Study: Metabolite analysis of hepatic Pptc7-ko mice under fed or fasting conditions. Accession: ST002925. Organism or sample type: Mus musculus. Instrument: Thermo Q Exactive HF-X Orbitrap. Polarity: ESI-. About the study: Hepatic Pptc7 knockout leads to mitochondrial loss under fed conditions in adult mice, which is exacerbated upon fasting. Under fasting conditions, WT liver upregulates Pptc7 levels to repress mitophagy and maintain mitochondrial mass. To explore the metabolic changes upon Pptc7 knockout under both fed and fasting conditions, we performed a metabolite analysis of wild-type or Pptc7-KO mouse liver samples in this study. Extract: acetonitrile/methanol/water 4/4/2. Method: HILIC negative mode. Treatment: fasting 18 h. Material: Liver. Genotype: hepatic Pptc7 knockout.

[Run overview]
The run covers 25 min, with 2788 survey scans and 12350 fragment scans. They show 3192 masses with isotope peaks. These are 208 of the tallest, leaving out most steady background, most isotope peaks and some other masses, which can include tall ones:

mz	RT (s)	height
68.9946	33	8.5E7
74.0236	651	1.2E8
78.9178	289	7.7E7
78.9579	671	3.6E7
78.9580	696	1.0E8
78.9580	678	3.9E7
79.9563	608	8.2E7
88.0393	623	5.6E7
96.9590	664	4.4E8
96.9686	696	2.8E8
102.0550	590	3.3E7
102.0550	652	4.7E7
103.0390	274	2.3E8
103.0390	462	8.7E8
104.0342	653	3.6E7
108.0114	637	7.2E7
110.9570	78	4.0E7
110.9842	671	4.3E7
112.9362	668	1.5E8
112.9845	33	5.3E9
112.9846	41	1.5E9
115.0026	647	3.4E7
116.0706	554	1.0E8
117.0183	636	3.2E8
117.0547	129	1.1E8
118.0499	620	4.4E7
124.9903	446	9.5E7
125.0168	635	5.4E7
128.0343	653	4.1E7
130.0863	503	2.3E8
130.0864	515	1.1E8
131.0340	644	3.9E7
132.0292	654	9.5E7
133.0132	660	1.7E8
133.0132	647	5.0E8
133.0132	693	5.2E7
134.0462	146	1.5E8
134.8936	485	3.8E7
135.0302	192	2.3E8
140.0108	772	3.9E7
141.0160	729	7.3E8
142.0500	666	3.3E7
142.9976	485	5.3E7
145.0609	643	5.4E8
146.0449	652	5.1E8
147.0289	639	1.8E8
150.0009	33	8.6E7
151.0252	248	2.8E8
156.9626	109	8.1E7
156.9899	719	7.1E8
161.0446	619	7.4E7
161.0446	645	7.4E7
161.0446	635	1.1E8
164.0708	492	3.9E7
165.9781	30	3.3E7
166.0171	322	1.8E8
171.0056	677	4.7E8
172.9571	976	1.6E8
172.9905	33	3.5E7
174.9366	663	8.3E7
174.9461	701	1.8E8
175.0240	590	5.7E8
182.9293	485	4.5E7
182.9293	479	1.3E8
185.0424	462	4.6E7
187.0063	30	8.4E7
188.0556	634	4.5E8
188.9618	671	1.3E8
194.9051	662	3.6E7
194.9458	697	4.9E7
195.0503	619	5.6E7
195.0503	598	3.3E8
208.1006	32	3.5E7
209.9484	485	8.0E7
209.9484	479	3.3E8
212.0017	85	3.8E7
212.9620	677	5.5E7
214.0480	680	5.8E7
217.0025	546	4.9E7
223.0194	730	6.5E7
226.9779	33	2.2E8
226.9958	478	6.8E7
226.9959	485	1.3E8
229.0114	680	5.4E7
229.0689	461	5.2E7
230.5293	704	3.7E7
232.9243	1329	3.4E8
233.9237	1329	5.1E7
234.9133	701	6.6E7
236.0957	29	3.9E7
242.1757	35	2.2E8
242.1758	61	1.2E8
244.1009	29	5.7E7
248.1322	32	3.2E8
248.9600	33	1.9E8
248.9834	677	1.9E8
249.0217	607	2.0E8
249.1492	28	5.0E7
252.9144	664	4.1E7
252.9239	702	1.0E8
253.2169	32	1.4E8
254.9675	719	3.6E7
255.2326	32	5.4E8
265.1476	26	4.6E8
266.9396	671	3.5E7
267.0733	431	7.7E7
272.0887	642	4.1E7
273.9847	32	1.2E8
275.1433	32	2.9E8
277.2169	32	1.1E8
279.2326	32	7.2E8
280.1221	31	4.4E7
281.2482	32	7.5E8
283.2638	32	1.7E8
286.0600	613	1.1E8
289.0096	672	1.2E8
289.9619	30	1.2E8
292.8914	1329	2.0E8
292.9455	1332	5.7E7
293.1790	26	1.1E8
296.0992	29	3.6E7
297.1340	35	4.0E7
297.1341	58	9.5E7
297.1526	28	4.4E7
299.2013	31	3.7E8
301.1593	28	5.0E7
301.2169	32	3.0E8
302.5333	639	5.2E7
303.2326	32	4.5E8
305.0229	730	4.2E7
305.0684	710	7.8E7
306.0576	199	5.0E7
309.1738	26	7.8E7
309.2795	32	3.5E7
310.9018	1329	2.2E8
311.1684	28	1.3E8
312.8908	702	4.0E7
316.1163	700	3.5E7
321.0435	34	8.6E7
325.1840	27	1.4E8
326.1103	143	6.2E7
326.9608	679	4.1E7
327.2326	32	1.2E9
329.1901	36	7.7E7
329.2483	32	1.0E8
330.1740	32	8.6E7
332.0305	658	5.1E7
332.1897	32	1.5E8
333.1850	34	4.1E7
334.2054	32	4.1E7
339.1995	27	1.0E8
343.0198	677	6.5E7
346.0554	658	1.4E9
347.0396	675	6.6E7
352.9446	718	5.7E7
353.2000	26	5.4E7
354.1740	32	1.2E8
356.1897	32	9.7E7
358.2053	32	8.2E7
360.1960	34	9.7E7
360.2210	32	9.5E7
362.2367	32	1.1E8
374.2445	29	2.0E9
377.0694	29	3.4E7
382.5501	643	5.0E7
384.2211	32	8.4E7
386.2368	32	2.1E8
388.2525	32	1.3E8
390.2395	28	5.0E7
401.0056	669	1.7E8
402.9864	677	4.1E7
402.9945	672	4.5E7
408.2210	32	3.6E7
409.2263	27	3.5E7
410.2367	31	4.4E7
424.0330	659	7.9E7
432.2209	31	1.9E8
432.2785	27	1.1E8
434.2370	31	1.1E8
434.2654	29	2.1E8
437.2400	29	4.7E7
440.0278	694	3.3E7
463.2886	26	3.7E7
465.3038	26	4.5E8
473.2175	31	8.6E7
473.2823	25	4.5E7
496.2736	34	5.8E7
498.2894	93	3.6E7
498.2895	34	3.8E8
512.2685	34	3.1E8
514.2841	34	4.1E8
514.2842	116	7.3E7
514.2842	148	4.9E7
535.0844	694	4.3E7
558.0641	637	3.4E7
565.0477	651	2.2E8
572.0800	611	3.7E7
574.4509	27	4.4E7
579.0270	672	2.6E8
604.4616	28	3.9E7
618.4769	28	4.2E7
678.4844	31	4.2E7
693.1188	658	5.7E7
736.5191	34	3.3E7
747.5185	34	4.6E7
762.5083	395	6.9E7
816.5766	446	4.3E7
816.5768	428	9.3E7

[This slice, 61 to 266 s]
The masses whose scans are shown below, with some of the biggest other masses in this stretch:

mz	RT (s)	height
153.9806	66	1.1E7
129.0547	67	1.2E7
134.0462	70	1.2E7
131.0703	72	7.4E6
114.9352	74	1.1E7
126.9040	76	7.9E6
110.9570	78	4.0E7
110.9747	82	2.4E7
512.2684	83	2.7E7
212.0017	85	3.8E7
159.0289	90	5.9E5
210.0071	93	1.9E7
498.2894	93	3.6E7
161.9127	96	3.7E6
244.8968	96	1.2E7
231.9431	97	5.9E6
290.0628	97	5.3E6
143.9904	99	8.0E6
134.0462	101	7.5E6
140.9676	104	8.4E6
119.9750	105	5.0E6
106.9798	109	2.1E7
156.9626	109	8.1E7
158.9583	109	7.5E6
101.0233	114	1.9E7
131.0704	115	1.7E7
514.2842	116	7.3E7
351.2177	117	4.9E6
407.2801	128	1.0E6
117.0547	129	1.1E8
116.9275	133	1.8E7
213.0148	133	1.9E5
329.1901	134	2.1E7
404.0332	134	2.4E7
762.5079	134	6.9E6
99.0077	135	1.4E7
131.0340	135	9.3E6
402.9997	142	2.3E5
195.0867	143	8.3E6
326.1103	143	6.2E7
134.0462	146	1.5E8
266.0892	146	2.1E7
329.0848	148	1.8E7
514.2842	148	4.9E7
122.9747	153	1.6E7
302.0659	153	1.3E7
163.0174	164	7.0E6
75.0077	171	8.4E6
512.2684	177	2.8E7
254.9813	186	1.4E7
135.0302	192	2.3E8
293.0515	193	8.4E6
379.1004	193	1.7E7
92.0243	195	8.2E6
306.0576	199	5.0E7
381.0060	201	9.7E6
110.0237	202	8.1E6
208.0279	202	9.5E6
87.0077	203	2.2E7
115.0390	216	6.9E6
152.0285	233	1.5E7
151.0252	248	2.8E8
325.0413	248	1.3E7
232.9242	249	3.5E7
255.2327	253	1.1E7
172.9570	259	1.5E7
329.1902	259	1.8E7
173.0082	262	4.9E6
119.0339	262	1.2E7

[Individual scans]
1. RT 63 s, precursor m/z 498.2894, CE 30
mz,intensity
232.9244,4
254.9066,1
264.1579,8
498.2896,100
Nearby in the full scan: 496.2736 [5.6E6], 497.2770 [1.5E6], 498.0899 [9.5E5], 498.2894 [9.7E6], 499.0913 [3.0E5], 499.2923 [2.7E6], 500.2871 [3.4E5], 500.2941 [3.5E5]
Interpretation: Tentatively Taurochenodeoxycholic acid, CC(CCC(=O)NCCS(=O)(=O)O)C1CCC2C3C(O)CC4CC(O)CCC4(C)C3CCC12C or a related isomer (C26H45NO6S, [M-H]-). Confidence 0.57.
Annotated peaks:
  264.1579: C15H22NO3-
  498.2896: C26H44NO6S- precursor

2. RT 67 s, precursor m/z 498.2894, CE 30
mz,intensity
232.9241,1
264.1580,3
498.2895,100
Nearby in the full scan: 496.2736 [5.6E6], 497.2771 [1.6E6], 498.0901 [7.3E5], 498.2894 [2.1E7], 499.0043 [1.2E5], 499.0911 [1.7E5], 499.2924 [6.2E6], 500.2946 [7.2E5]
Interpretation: Tentatively Taurochenodeoxycholic acid, CC(CCC(=O)NCCS(=O)(=O)O)C1CCC2C3C(O)CC4CC(O)CCC4(C)C3CCC12C or a related isomer (C26H45NO6S, [M-H]-). Confidence 0.57.
Annotated peaks:
  264.1580: C15H22NO3-
  498.2895: C26H44NO6S- precursor

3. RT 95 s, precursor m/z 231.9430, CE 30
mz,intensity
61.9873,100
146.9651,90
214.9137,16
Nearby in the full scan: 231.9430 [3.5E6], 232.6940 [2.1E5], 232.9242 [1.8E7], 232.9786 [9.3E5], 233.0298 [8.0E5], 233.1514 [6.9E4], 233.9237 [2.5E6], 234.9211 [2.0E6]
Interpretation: Probably not a sample metabolite as such: salt cluster ion, N3O9Na2-. Confidence 0.97.

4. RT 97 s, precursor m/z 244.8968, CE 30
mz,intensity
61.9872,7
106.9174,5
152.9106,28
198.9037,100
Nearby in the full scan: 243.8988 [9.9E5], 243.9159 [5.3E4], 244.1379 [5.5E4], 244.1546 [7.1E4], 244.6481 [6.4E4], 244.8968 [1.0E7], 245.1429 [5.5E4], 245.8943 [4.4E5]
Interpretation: Reads as inorganic or metal-containing ion. Confidence 0.80.

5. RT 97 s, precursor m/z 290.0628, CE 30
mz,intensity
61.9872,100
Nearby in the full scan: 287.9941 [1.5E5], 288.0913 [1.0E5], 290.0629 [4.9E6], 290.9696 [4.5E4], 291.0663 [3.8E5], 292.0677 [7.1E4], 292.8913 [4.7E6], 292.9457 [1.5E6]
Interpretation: Reads as inorganic or metal-containing ion. Confidence 0.80.

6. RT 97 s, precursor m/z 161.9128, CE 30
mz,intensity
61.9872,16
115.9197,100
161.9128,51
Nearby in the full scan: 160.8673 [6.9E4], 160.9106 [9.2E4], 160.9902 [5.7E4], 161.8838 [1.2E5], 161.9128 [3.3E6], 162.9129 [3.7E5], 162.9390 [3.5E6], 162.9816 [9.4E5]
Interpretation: Reads as inorganic or metal-containing ion. This scan alone may not settle the call. Confidence 0.77.

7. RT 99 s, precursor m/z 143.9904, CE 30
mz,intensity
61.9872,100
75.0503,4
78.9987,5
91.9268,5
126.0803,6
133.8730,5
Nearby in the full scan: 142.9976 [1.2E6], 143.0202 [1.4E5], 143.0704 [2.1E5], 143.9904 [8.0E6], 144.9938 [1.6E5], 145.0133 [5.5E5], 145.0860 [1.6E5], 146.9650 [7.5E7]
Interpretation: Reads as inorganic or metal-containing ion. Confidence 0.65.

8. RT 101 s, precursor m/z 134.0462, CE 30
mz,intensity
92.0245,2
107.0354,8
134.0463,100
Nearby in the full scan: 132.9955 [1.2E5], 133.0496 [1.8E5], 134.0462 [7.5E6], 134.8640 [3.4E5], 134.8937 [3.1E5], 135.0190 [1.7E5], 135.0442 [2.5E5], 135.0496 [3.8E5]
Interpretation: Reads as inorganic or metal-containing ion. This scan alone may not settle the call. Confidence 0.78.

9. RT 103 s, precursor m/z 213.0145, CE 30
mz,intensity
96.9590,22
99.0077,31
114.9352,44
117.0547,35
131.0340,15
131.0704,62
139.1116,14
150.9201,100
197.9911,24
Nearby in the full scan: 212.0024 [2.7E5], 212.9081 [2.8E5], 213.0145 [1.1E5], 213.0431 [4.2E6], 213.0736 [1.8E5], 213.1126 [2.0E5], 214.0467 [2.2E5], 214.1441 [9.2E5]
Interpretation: Unknown. The spectrum may be mixed.

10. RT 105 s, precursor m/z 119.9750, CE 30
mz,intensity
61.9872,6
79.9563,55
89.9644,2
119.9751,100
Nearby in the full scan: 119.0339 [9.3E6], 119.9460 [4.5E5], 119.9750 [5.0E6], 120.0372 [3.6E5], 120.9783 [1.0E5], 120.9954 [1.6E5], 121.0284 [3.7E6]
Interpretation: Best ion formula, uncertain: C2H2NO3S-. Confidence 0.84.
Annotated peaks:
  89.9644: CNO2S- (CH2O lost)
  119.9751: C2H2NO3S- precursor

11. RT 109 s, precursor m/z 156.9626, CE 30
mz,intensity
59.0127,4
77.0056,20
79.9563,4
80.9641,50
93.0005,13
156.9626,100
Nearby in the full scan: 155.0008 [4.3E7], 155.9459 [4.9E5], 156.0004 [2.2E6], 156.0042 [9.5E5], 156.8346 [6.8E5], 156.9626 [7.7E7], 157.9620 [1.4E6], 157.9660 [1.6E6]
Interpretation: Tentatively 1-hydroxy-2-sulfosulfanylethane, O=S(=O)(O)SCCO (C2H6O4S2, [M-H]-). Confidence 0.68. Class: Organic sulfuric acids and derivatives.
Annotated peaks:
  59.0127: C2H3O2- (H2O2S2 lost)
  77.0056: C2H5OS- (SO3 lost)
  80.9641: HO3S- (C2H4OS lost)
  93.0005: C2H5O2S- (O2S lost)
  156.9626: C2H5O4S2- precursor
Candidates for C2H6O4S2 [M-H]-, with the chance of each:
  1-hydroxy-2-sulfosulfanylethane, O=S(=O)(O)SCCO (68%)
  sulfosulfanyloxyethane, CCOSS(=O)(=O)O (6%)
  none of these (26%)

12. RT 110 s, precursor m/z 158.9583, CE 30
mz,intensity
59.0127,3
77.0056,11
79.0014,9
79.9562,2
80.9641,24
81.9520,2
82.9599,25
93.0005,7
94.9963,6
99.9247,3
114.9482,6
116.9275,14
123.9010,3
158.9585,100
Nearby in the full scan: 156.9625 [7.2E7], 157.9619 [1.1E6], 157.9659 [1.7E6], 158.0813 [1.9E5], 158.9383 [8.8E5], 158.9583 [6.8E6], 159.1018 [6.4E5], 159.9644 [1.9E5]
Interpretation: Reads as inorganic or metal-containing ion. Confidence 0.80.

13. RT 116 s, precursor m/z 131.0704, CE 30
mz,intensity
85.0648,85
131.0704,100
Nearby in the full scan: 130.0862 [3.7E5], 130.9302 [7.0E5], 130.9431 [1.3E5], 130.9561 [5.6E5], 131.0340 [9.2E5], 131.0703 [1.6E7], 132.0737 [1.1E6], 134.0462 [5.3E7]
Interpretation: Ion formula C6H11O3-; adduct and structure open. Confidence 0.97. Class: Fatty Acyls. This scan alone may not settle the call.
Annotated peaks:
  85.0648: C5H9O- (CH2O2 lost)
  131.0704: C6H11O3- precursor

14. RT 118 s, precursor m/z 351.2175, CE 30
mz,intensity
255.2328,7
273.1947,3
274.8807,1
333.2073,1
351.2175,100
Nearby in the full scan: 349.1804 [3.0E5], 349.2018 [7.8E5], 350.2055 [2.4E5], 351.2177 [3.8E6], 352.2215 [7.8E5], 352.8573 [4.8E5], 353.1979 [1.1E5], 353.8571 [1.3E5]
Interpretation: Best ion formula, uncertain: C20H31O5-. This scan alone may not settle the call.

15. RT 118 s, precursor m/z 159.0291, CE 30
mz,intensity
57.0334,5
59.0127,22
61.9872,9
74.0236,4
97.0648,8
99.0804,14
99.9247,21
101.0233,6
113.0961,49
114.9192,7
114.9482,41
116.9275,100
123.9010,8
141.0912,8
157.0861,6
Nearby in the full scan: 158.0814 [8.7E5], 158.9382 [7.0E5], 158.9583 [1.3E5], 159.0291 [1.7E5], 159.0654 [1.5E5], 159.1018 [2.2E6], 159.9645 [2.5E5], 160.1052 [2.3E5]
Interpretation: Ion formula C6H7O5-; adduct and structure open. The spectrum may be mixed.

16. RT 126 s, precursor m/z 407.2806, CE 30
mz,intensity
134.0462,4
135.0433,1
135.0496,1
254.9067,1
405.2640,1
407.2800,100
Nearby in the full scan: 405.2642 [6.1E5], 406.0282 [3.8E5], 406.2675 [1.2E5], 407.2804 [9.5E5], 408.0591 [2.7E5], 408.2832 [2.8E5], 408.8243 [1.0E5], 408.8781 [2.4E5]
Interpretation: Best ion formula, uncertain: C24H39O5-.

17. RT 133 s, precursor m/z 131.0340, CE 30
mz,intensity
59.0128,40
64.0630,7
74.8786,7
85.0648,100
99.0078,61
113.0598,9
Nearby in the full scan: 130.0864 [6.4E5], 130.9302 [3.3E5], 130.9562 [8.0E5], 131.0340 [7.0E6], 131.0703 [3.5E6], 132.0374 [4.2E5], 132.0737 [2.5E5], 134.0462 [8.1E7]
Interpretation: Ion formula C5H7O4-; adduct and structure open. This scan alone may not settle the call. Confidence 0.98.
Annotated peaks:
  59.0128: C2H3O2- (C3H4O2 lost)
  99.0078: C4H3O3- (CH4O lost)

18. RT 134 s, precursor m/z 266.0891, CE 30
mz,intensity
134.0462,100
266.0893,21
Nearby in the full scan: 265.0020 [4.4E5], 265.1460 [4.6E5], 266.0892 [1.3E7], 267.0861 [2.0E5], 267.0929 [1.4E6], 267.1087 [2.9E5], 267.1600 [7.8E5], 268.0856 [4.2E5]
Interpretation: [M-H]- of C10H13N5O4, probably Adenosine, Nc1ncnc2c1ncn2C1OC(CO)C(O)C1O. Confidence 0.79.
Annotated peaks:
  134.0462: C5H4N5- deprotonated adenine
  266.0893: C10H12N5O4- precursor
Candidates for C10H13N5O4 [M-H]-, with the chance of each:
  Adenosine, Nc1ncnc2c1ncn2C1OC(CO)C(O)C1O (79%)
  none of these (21%)

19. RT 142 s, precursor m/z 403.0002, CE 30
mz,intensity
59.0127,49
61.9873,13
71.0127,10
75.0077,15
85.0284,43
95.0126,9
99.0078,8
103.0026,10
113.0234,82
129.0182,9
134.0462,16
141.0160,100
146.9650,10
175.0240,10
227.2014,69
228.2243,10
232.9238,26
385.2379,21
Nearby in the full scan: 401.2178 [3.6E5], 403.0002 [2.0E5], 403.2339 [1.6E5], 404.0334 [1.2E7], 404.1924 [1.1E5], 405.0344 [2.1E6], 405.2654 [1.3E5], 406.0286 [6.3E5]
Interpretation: Probably not a sample metabolite as such: salt cluster ion, C8H15O12PNa3-. This scan alone may not settle the call. Confidence 0.95.

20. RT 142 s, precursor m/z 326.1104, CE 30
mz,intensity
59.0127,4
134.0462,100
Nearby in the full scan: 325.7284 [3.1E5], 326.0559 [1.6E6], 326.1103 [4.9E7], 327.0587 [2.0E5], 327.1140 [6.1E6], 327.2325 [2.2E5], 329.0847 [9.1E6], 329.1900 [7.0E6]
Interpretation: Appears at about the same time as scan 18, and together they fit one molecule, C10H13N5O4, as [M-H]- there and [M+CH3COO]- here. [M+CH3COO]- of C10H13N5O4, probably Adenosine, Nc1ncnc2c1ncn2C1OC(CO)C(O)C1O. Confidence 0.72. Class: Purine nucleosides.
Annotated peaks:
  59.0127: C2H3O2-
  134.0462: C5H4N5- deprotonated adenine
Candidates for C10H13N5O4 [M+CH3COO]-, with the chance of each:
  Adenosine, Nc1ncnc2c1ncn2C1OC(CO)C(O)C1O (72%)
  none of these (28%)

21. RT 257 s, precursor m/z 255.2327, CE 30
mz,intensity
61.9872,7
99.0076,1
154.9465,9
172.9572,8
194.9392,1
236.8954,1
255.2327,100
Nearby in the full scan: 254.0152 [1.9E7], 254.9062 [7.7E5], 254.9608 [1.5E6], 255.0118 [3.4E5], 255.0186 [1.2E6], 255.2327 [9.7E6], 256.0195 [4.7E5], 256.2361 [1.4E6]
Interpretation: Ion formula C16H31O2-; adduct and structure open. This scan alone may not settle the call.

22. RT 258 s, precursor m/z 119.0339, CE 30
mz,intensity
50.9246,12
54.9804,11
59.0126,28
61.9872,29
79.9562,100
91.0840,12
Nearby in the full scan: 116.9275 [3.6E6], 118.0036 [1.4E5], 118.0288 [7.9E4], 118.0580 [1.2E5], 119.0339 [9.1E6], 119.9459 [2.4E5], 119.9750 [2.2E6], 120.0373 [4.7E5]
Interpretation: Losses from the precursor: C2H4O2 to 59.0126.

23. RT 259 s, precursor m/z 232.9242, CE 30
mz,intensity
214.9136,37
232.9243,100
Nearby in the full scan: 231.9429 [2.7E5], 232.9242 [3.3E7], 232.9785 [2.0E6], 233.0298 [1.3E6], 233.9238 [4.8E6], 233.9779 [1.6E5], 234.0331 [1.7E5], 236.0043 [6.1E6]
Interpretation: Reads as inorganic or metal-containing ion. Confidence 0.80.

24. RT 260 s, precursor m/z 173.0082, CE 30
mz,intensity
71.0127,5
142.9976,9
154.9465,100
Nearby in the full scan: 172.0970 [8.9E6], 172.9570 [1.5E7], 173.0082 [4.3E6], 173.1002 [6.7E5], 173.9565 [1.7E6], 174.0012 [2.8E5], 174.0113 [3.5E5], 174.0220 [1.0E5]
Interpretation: Ion formula C6H5O6-; adduct and structure open. This scan alone may not settle the call. Much of the strong signal is not assigned to this ion. The spectrum may be mixed.

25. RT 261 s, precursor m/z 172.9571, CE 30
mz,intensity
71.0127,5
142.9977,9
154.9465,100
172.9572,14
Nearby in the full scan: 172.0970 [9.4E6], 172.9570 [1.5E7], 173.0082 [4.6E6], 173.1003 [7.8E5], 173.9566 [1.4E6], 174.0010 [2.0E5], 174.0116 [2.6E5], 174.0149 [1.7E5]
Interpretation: Reads as inorganic or metal-containing ion. Confidence 0.80.

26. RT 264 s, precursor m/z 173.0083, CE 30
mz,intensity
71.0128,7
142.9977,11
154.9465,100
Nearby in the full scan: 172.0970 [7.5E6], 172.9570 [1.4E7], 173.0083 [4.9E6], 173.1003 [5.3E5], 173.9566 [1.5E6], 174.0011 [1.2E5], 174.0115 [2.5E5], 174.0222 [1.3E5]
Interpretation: Ion formula C6H5O6-; adduct and structure open. This scan alone may not settle the call. Much of the strong signal is not assigned to this ion. The spectrum may be mixed.

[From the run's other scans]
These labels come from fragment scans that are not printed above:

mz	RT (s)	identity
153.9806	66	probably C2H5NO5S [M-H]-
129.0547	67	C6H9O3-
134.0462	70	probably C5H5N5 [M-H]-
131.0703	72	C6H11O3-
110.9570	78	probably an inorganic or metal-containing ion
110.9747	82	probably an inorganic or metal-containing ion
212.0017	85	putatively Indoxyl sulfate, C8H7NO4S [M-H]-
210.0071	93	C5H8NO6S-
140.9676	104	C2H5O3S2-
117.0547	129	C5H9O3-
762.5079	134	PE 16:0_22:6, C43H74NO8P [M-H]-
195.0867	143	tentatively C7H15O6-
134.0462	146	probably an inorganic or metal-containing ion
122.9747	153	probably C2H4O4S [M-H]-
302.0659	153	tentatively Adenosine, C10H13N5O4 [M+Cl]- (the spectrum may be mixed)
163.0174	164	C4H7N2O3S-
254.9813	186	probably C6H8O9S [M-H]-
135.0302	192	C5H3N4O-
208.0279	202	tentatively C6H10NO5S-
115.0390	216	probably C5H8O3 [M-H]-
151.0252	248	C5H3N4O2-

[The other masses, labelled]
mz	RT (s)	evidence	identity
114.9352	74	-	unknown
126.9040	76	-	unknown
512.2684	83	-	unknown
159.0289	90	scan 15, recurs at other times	probably C6H7O5- (the spectrum may be mixed) (perhaps background, or a peak's tail)
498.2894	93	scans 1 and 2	tentatively Taurochenodeoxycholic acid or an isomer, C26H45NO6S [M-H]-
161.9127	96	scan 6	probably an inorganic or metal-containing ion
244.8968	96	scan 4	probably an inorganic or metal-containing ion
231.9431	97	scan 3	probably a salt cluster ion
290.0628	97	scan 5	probably an inorganic or metal-containing ion
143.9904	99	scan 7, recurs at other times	probably an inorganic or metal-containing ion (perhaps background, or a peak's tail)
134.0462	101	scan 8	probably an inorganic or metal-containing ion
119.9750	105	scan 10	tentatively C2H2NO3S-
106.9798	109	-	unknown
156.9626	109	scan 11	tentatively 1-hydroxy-2-sulfosulfanylethane, C2H6O4S2 [M-H]-
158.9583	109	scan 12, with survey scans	probably an isotope peak of 156.9626
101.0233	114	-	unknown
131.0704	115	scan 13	probably C6H11O3-
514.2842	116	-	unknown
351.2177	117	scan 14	tentatively C20H31O5-
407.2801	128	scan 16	tentatively C24H39O5-
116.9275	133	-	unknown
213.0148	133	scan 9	unknown
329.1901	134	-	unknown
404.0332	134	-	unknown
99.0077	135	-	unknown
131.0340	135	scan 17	probably C5H7O4-
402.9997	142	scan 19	probably a salt cluster ion
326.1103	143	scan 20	likely Adenosine, C10H13N5O4 [M+CH3COO]-
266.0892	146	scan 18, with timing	probably [M-H]- of the molecule that gives 326.1103 (likely Adenosine)
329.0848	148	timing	probably [M+NO3]- of the molecule that gives 326.1103 (likely Adenosine)
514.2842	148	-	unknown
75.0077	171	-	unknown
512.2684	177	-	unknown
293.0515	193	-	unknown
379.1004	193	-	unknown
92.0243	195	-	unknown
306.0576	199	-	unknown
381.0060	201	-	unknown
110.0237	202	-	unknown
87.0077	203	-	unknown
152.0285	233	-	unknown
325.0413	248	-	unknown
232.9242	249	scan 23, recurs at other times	probably an inorganic or metal-containing ion (perhaps background, or a peak's tail)
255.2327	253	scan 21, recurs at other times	probably C16H31O2- (perhaps background, or a peak's tail)
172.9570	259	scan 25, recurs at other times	probably an inorganic or metal-containing ion (perhaps background, or a peak's tail)
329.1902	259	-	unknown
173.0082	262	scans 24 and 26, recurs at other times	probably C6H5O6- (the spectrum may be mixed) (perhaps background, or a peak's tail)
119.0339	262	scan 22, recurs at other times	unknown (perhaps background, or a peak's tail)

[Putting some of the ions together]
- At 143 s, 3 masses probably come from one molecule, likely Adenosine (C10H13N5O4): 326.1103 [M+CH3COO]-, 266.0892 [M-H]- and 329.0848 [M+NO3]-.